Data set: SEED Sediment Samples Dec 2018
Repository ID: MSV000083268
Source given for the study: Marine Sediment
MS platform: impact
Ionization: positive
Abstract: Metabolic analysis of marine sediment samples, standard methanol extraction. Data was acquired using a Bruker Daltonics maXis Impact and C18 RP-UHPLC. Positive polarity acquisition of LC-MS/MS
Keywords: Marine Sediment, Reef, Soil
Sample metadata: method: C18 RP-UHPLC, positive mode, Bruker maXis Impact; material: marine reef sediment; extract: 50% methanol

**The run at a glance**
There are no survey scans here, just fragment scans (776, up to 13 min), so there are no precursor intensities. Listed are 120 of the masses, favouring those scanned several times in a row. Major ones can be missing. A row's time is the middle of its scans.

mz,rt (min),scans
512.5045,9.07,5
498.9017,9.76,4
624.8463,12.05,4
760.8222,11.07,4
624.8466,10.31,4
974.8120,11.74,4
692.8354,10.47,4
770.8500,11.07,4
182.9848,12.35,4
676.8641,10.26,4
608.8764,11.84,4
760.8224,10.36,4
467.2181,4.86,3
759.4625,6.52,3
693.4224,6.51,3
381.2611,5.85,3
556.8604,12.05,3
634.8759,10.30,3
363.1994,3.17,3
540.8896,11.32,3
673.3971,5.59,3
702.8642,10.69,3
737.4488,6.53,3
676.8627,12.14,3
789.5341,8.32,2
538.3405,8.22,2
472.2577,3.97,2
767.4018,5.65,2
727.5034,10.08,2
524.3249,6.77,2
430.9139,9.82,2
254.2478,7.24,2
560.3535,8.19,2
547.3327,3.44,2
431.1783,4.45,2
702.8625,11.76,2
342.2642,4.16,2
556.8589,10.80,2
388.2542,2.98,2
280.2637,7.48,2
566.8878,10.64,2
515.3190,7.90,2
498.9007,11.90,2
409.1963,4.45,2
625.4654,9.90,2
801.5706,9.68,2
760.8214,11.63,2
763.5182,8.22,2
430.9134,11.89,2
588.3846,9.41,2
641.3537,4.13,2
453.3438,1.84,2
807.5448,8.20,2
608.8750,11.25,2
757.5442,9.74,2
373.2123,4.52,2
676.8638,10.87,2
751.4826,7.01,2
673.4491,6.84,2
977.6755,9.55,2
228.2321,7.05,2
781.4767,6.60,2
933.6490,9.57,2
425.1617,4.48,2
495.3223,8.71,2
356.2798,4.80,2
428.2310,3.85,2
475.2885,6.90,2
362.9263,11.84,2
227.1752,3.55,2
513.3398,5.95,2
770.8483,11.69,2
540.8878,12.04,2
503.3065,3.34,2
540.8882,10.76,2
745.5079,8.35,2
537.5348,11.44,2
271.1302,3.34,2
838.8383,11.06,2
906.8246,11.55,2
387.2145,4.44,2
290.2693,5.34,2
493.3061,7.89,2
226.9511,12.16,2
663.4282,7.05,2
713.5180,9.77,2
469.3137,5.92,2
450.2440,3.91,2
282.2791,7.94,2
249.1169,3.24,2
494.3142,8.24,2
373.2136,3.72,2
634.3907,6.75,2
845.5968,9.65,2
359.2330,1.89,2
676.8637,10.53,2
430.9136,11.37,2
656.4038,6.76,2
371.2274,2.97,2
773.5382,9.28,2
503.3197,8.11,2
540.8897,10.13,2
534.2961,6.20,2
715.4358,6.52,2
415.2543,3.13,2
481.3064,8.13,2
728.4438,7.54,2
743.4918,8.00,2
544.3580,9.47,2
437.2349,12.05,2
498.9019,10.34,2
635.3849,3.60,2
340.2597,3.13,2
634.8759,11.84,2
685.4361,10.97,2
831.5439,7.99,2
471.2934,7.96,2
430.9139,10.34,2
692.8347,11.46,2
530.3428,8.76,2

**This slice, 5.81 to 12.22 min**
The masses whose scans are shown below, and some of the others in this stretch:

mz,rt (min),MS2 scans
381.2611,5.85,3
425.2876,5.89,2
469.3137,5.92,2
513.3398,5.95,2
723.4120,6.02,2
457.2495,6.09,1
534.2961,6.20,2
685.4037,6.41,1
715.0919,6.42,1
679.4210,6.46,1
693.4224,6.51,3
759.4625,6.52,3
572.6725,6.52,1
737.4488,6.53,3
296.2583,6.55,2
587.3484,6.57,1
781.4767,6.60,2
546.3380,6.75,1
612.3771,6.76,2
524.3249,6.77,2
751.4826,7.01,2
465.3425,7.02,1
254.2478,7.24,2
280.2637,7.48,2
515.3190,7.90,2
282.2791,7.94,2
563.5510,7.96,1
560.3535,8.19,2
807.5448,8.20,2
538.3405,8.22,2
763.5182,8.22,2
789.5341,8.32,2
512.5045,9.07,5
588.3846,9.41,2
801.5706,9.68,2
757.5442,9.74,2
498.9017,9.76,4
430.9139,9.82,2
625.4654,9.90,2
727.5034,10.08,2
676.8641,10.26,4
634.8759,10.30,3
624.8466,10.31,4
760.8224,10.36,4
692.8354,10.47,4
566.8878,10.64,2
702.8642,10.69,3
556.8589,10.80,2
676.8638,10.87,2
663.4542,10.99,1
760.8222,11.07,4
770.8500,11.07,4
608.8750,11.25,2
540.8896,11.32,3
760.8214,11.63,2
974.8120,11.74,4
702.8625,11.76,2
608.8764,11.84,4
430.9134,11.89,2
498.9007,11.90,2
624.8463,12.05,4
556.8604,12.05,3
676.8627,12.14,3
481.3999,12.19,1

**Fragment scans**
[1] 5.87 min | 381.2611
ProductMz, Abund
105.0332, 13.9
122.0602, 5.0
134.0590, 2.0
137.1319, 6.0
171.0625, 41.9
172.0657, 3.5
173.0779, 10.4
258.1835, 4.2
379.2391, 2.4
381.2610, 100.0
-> Small ions: 137.1319 C10H17+, 122.0602 C7H8NO+. Formula candidates: C20H38NaO5+, score 0.13. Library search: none.

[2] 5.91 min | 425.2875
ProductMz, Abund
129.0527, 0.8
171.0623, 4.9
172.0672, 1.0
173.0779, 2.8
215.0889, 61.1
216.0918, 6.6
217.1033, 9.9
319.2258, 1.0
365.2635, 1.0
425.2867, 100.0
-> Ion C22H42NaO6+, likely [M+Na]+ of C22H42O6; structure open.
Peak formulas, by exact mass: 171.0623 C6H12NaO4+; 173.0779 C6H14NaO4+; 215.0889 C8H16NaO5+; 425.2867 C22H42NaO6+ (precursor)

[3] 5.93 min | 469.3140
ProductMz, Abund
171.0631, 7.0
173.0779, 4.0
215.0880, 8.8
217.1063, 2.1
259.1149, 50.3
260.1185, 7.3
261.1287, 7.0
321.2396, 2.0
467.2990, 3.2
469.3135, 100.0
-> Formula candidates: C24H46NaO7+, score 0.49. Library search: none.

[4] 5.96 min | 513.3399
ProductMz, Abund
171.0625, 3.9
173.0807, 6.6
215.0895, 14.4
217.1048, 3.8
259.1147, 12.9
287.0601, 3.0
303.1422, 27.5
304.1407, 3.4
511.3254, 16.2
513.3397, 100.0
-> Ion C26H50NaO8+, likely [M+Na]+ of C26H50O8; structure open.
Peak formulas, by exact mass: 171.0625 C6H12NaO4+; 173.0807 C8H13O4+; 215.0895 C8H16NaO5+; 217.1048 C8H18NaO5+; 259.1147 C10H20NaO6+; 303.1422 C12H24NaO7+; 513.3397 C26H50NaO8+ (precursor)

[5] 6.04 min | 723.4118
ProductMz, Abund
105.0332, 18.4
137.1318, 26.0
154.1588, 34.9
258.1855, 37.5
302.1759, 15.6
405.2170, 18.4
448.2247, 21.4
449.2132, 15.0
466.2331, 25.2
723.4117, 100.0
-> Ion C43H55N4O6+, likely [M+H]+ of C43H54N4O6; structure open.
Peak formulas, by exact mass: 105.0332 C7H5O+; 137.1318 C10H17+; 154.1588 C10H20N+; 258.1855 C17H24NO+; 405.2170 C25H29N2O3+; 466.2331 C26H32N3O5+; 723.4117 C43H55N4O6+ (precursor)

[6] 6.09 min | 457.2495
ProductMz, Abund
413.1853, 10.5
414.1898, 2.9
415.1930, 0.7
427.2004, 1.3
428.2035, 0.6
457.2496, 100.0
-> The ion is C29H33N2O3+.
Structure candidates, most likely first: CCN(CC)c1ccc2c(-c3ccccc3C(=O)OC)c3ccc(=[N+](CC)CC)cc-3oc2c1 as [M]+ (0.26); CCN(CC)c1ccc2c(c1)Oc1cc(N(CC)CC)ccc1C21OC(=O)c2cc(C)ccc21 as [M+H]+ (0.04); none of these (0.70)
Peak formulas, by exact mass: 413.1853 C26H25N2O3+ (loss of C3H8); 427.2004 C27H27N2O3+ (loss of C2H6); 457.2496 C29H33N2O3+ (precursor)

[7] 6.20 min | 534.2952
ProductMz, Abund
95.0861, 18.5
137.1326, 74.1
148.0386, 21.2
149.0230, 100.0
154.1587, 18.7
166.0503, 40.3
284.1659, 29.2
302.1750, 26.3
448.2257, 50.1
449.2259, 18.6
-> Small ions: 154.1587 C10H20N+, 137.1326 C10H17+. No confident formula. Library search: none.

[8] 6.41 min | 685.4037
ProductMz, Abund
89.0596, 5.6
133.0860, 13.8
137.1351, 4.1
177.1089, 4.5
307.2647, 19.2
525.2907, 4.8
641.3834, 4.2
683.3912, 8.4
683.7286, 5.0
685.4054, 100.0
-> Small ions: 133.0860 C6H13O3+, 89.0596 C4H9O2+. No confident formula. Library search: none.

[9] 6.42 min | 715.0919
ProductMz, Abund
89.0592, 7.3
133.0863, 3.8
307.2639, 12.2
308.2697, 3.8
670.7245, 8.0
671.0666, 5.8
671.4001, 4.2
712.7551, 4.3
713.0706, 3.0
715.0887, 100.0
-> Small ions: 133.0863 C6H13O3+, 89.0592 C4H9O2+. No confident formula. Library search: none.

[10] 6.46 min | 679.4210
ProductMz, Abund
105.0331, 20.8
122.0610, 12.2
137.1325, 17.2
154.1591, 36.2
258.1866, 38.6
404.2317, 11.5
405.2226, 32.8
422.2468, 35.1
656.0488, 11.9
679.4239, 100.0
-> Ion C42H55N4O4+, likely [M+H]+ of C42H54N4O4; structure open.

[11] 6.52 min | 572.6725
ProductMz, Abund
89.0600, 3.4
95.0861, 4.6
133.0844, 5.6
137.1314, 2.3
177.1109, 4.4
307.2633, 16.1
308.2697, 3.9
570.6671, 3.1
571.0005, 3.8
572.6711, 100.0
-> Small ions: 89.0600 C4H9O2+. No confident formula. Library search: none.

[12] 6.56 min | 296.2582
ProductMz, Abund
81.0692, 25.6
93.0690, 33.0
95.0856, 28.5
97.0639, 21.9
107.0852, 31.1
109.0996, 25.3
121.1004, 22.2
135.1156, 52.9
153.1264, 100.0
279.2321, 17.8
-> The ion is C18H34NO2+.
Peak formulas, by exact mass: 81.0692 C6H9+; 93.0690 C7H9+; 95.0856 C7H11+; 97.0639 C6H9O+; 107.0852 C8H11+; 121.1004 C9H13+; 153.1264 C10H17O+; 279.2321 C18H31O2+ (loss of NH3)

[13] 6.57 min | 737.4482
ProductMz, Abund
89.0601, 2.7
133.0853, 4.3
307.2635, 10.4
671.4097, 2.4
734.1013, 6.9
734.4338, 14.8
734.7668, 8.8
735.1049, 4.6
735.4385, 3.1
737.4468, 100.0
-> Small ions: 133.0853 C6H13O3+, 89.0601 C4H9O2+. No confident formula. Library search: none.

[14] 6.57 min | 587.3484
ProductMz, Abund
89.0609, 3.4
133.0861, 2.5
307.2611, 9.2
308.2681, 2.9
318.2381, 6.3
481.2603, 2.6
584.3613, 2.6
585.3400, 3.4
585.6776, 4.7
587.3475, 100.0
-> Small ions: 133.0861 C6H13O3+. No confident formula. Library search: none.

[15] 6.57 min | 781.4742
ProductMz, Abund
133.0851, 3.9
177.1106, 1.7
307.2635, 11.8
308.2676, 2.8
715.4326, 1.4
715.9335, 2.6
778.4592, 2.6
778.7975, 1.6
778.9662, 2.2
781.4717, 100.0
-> Tentative composition C42H69O13+. This scan alone may not settle the call.
Peak formulas, by exact mass: 133.0851 C6H13O3+; 307.2635 C20H35O2+; 781.4717 C42H69O13+ (precursor)

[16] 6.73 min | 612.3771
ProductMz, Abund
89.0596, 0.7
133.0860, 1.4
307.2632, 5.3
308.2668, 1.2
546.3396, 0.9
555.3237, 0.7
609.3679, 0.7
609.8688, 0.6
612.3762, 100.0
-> Small ions: 133.0860 C6H13O3+, 89.0596 C4H9O2+. No confident formula. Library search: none.

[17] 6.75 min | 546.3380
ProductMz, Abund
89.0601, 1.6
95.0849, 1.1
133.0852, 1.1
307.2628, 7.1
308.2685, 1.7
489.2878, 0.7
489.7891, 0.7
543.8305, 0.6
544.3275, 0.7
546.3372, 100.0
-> Small ions: 95.0849 C7H11+, 89.0601 C4H9O2+. No confident formula. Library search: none.

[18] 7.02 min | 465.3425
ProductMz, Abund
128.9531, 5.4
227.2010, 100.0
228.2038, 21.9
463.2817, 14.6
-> Ion C24H49O8+, likely [M+H]+ of C24H48O8; structure open.
Structure candidates for C24H48O8 [M+H]+, most likely first: CCCCCCCCCCCC(=O)OCCOCCOCCOCCOCCOCCO (0.48); none of these (0.52)
Peak formulas, by exact mass: 227.2010 C14H27O2+

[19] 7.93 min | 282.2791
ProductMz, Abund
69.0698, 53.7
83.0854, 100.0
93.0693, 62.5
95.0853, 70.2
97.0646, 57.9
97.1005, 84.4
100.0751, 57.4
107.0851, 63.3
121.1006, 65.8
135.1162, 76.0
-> The ion is C18H36NO+.
Peak formulas, by exact mass: 69.0698 C5H9+; 83.0854 C6H11+; 93.0693 C7H9+; 95.0853 C7H11+; 97.0646 C6H9O+; 97.1005 C7H13+; 100.0751 C5H10NO+; 107.0851 C8H11+; 121.1006 C9H13+; 135.1162 C10H15+

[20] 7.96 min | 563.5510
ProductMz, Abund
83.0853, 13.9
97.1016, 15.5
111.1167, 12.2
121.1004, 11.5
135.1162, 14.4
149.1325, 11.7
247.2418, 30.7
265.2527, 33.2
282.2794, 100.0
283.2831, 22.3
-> The ion is C36H71N2O2+.
Peak formulas, by exact mass: 83.0853 C6H11+; 97.1016 C7H13+; 111.1167 C8H15+; 121.1004 C9H13+; 135.1162 C10H15+; 149.1325 C11H17+; 247.2418 C18H31+; 265.2527 C18H33O+; 282.2794 C18H36NO+

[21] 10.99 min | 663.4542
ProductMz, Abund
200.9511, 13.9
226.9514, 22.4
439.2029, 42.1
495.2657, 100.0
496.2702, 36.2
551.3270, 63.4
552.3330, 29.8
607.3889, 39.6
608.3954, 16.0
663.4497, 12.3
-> Level 2: Tris(2,4-di-tert-butylphenyl)phosphate | C42H63O4P | [M+H]+ | CC(C)(C)c1ccc(OP(=O)(Oc2ccc(C(C)(C)C)cc2C(C)(C)C)Oc2ccc(C(C)(C)C)cc2C(C)(C)C)c(C(C)(C)C)c1.
Peak formulas, by exact mass: 439.2029 C26H32O4P+; 495.2657 C30H40O4P+; 551.3270 C34H48O4P+; 607.3889 C38H56O4P+ (loss of C4H8); 663.4497 C42H64O4P+ (precursor)

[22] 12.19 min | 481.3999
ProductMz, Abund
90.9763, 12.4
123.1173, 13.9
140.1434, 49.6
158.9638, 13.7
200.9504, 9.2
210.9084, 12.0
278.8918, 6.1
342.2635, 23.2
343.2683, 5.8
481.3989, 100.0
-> Ion C28H53N2O4+, likely [M+H]+ of C28H52N2O4; structure open.
Structure candidates for C28H52N2O4 [M+H]+, most likely first: Bis(2,2,6,6-tetramethyl-4-piperidyl)sebacate, CC1(C)CC(OC(=O)CCCCCCCCC(=O)OC2CC(C)(C)NC(C)(C)C2)CC(C)(C)N1 (0.24); CCCCCCCC(C(=O)OC1CC(C)(C)NC(C)(C)C1)C(=O)OC1CC(C)(C)NC(C)(C)C1 (0.06); bis(2,2,6,6-tetramethylpiperidin-3-yl) decanedioate, CC1(C)CCC(OC(=O)CCCCCCCCC(=O)OC2CCC(C)(C)NC2(C)C)C(C)(C)N1 (0.05); bis(2,2,4,6-tetramethylpiperidin-4-yl) decanedioate, CC1CC(C)(OC(=O)CCCCCCCCC(=O)OC2(C)CC(C)NC(C)(C)C2)CC(C)(C)N1 (0.05); CC1(C)CC(OC(=O)C(CCCCCCCC(=O)O)C2CC(C)(C)NC(C)(C)C2)CC(C)(C)N1 (0.04); none of these (0.56)
Peak formulas, by exact mass: 123.1173 C9H15+; 140.1434 C9H18N+; 342.2635 C19H36NO4+; 481.3989 C28H53N2O4+ (precursor)

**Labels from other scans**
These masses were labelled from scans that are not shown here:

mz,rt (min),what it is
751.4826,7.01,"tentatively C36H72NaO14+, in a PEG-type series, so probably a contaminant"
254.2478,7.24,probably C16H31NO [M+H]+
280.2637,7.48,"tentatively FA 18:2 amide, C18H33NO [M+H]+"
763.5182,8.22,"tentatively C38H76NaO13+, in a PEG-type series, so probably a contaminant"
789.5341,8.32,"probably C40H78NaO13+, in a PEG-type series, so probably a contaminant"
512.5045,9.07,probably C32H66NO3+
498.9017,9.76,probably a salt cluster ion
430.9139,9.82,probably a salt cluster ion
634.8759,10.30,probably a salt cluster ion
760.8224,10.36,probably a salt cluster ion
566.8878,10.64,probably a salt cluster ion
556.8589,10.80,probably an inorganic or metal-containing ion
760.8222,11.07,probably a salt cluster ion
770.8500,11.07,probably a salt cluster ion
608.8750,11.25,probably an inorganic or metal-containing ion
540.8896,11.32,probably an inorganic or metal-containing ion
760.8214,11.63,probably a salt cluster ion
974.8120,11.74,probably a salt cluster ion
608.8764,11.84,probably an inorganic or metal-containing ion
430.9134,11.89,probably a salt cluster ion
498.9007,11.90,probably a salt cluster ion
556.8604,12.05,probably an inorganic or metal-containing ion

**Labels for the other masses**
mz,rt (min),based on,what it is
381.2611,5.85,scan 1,unassigned
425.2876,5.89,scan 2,probably C22H42O6 [M+Na]+
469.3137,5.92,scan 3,unassigned
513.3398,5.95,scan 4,probably C26H50O8 [M+Na]+
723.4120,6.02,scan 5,probably C43H54N4O6 [M+H]+
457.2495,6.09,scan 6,C29H33N2O3+
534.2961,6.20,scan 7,unassigned
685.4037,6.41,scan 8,unassigned
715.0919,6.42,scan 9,unassigned
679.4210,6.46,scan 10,probably C42H54N4O4 [M+H]+
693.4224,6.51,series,"probably an ethoxylated polymer, one of a series with steps of C2H4O"
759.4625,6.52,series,"probably an ethoxylated polymer, one of a series with steps of C2H4O"
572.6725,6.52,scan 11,unassigned
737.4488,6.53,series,"probably an ethoxylated polymer, one of a series with steps of C2H4O"
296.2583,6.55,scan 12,C18H34NO2+
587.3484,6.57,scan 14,unassigned
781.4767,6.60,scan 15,"tentatively C42H69O13+, in a PEG-type series, so probably a contaminant"
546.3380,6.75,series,"probably an ethoxylated polymer, one of a series with steps of C2H4O"
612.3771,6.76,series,"probably an ethoxylated polymer, one of a series with steps of C2H4O"
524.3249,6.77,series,"probably an ethoxylated polymer, one of a series with steps of C2H4O"
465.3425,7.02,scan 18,probably C24H48O8 [M+H]+
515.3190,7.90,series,"probably an ethoxylated polymer, one of a series with steps of C2H4O"
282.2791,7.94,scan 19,C18H36NO+
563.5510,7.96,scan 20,C36H71N2O2+
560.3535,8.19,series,"probably an ethoxylated polymer, one of a series with steps of C2H4O"
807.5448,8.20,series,"probably an ethoxylated polymer, one of a series with steps of C2H4O"
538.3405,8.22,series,"probably an ethoxylated polymer, one of a series with steps of C2H4O"
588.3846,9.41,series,"probably an ethoxylated polymer, one of a series with steps of C2H4O"
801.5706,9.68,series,"probably an ethoxylated polymer, one of a series with steps of C2H4O"
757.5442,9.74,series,"probably an ethoxylated polymer, one of a series with steps of C2H4O"
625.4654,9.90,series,"probably an ethoxylated polymer, one of a series with steps of C2H4O"
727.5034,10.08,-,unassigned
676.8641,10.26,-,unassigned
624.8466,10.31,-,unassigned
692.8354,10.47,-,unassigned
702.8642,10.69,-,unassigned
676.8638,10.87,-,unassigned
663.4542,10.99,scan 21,"putatively Tris(2,4-di-tert-butylphenyl)phosphate, C42H63O4P [M+H]+, usually a lab contaminant"
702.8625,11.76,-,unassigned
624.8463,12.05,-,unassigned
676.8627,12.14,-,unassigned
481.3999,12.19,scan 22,probably C28H52N2O4 [M+H]+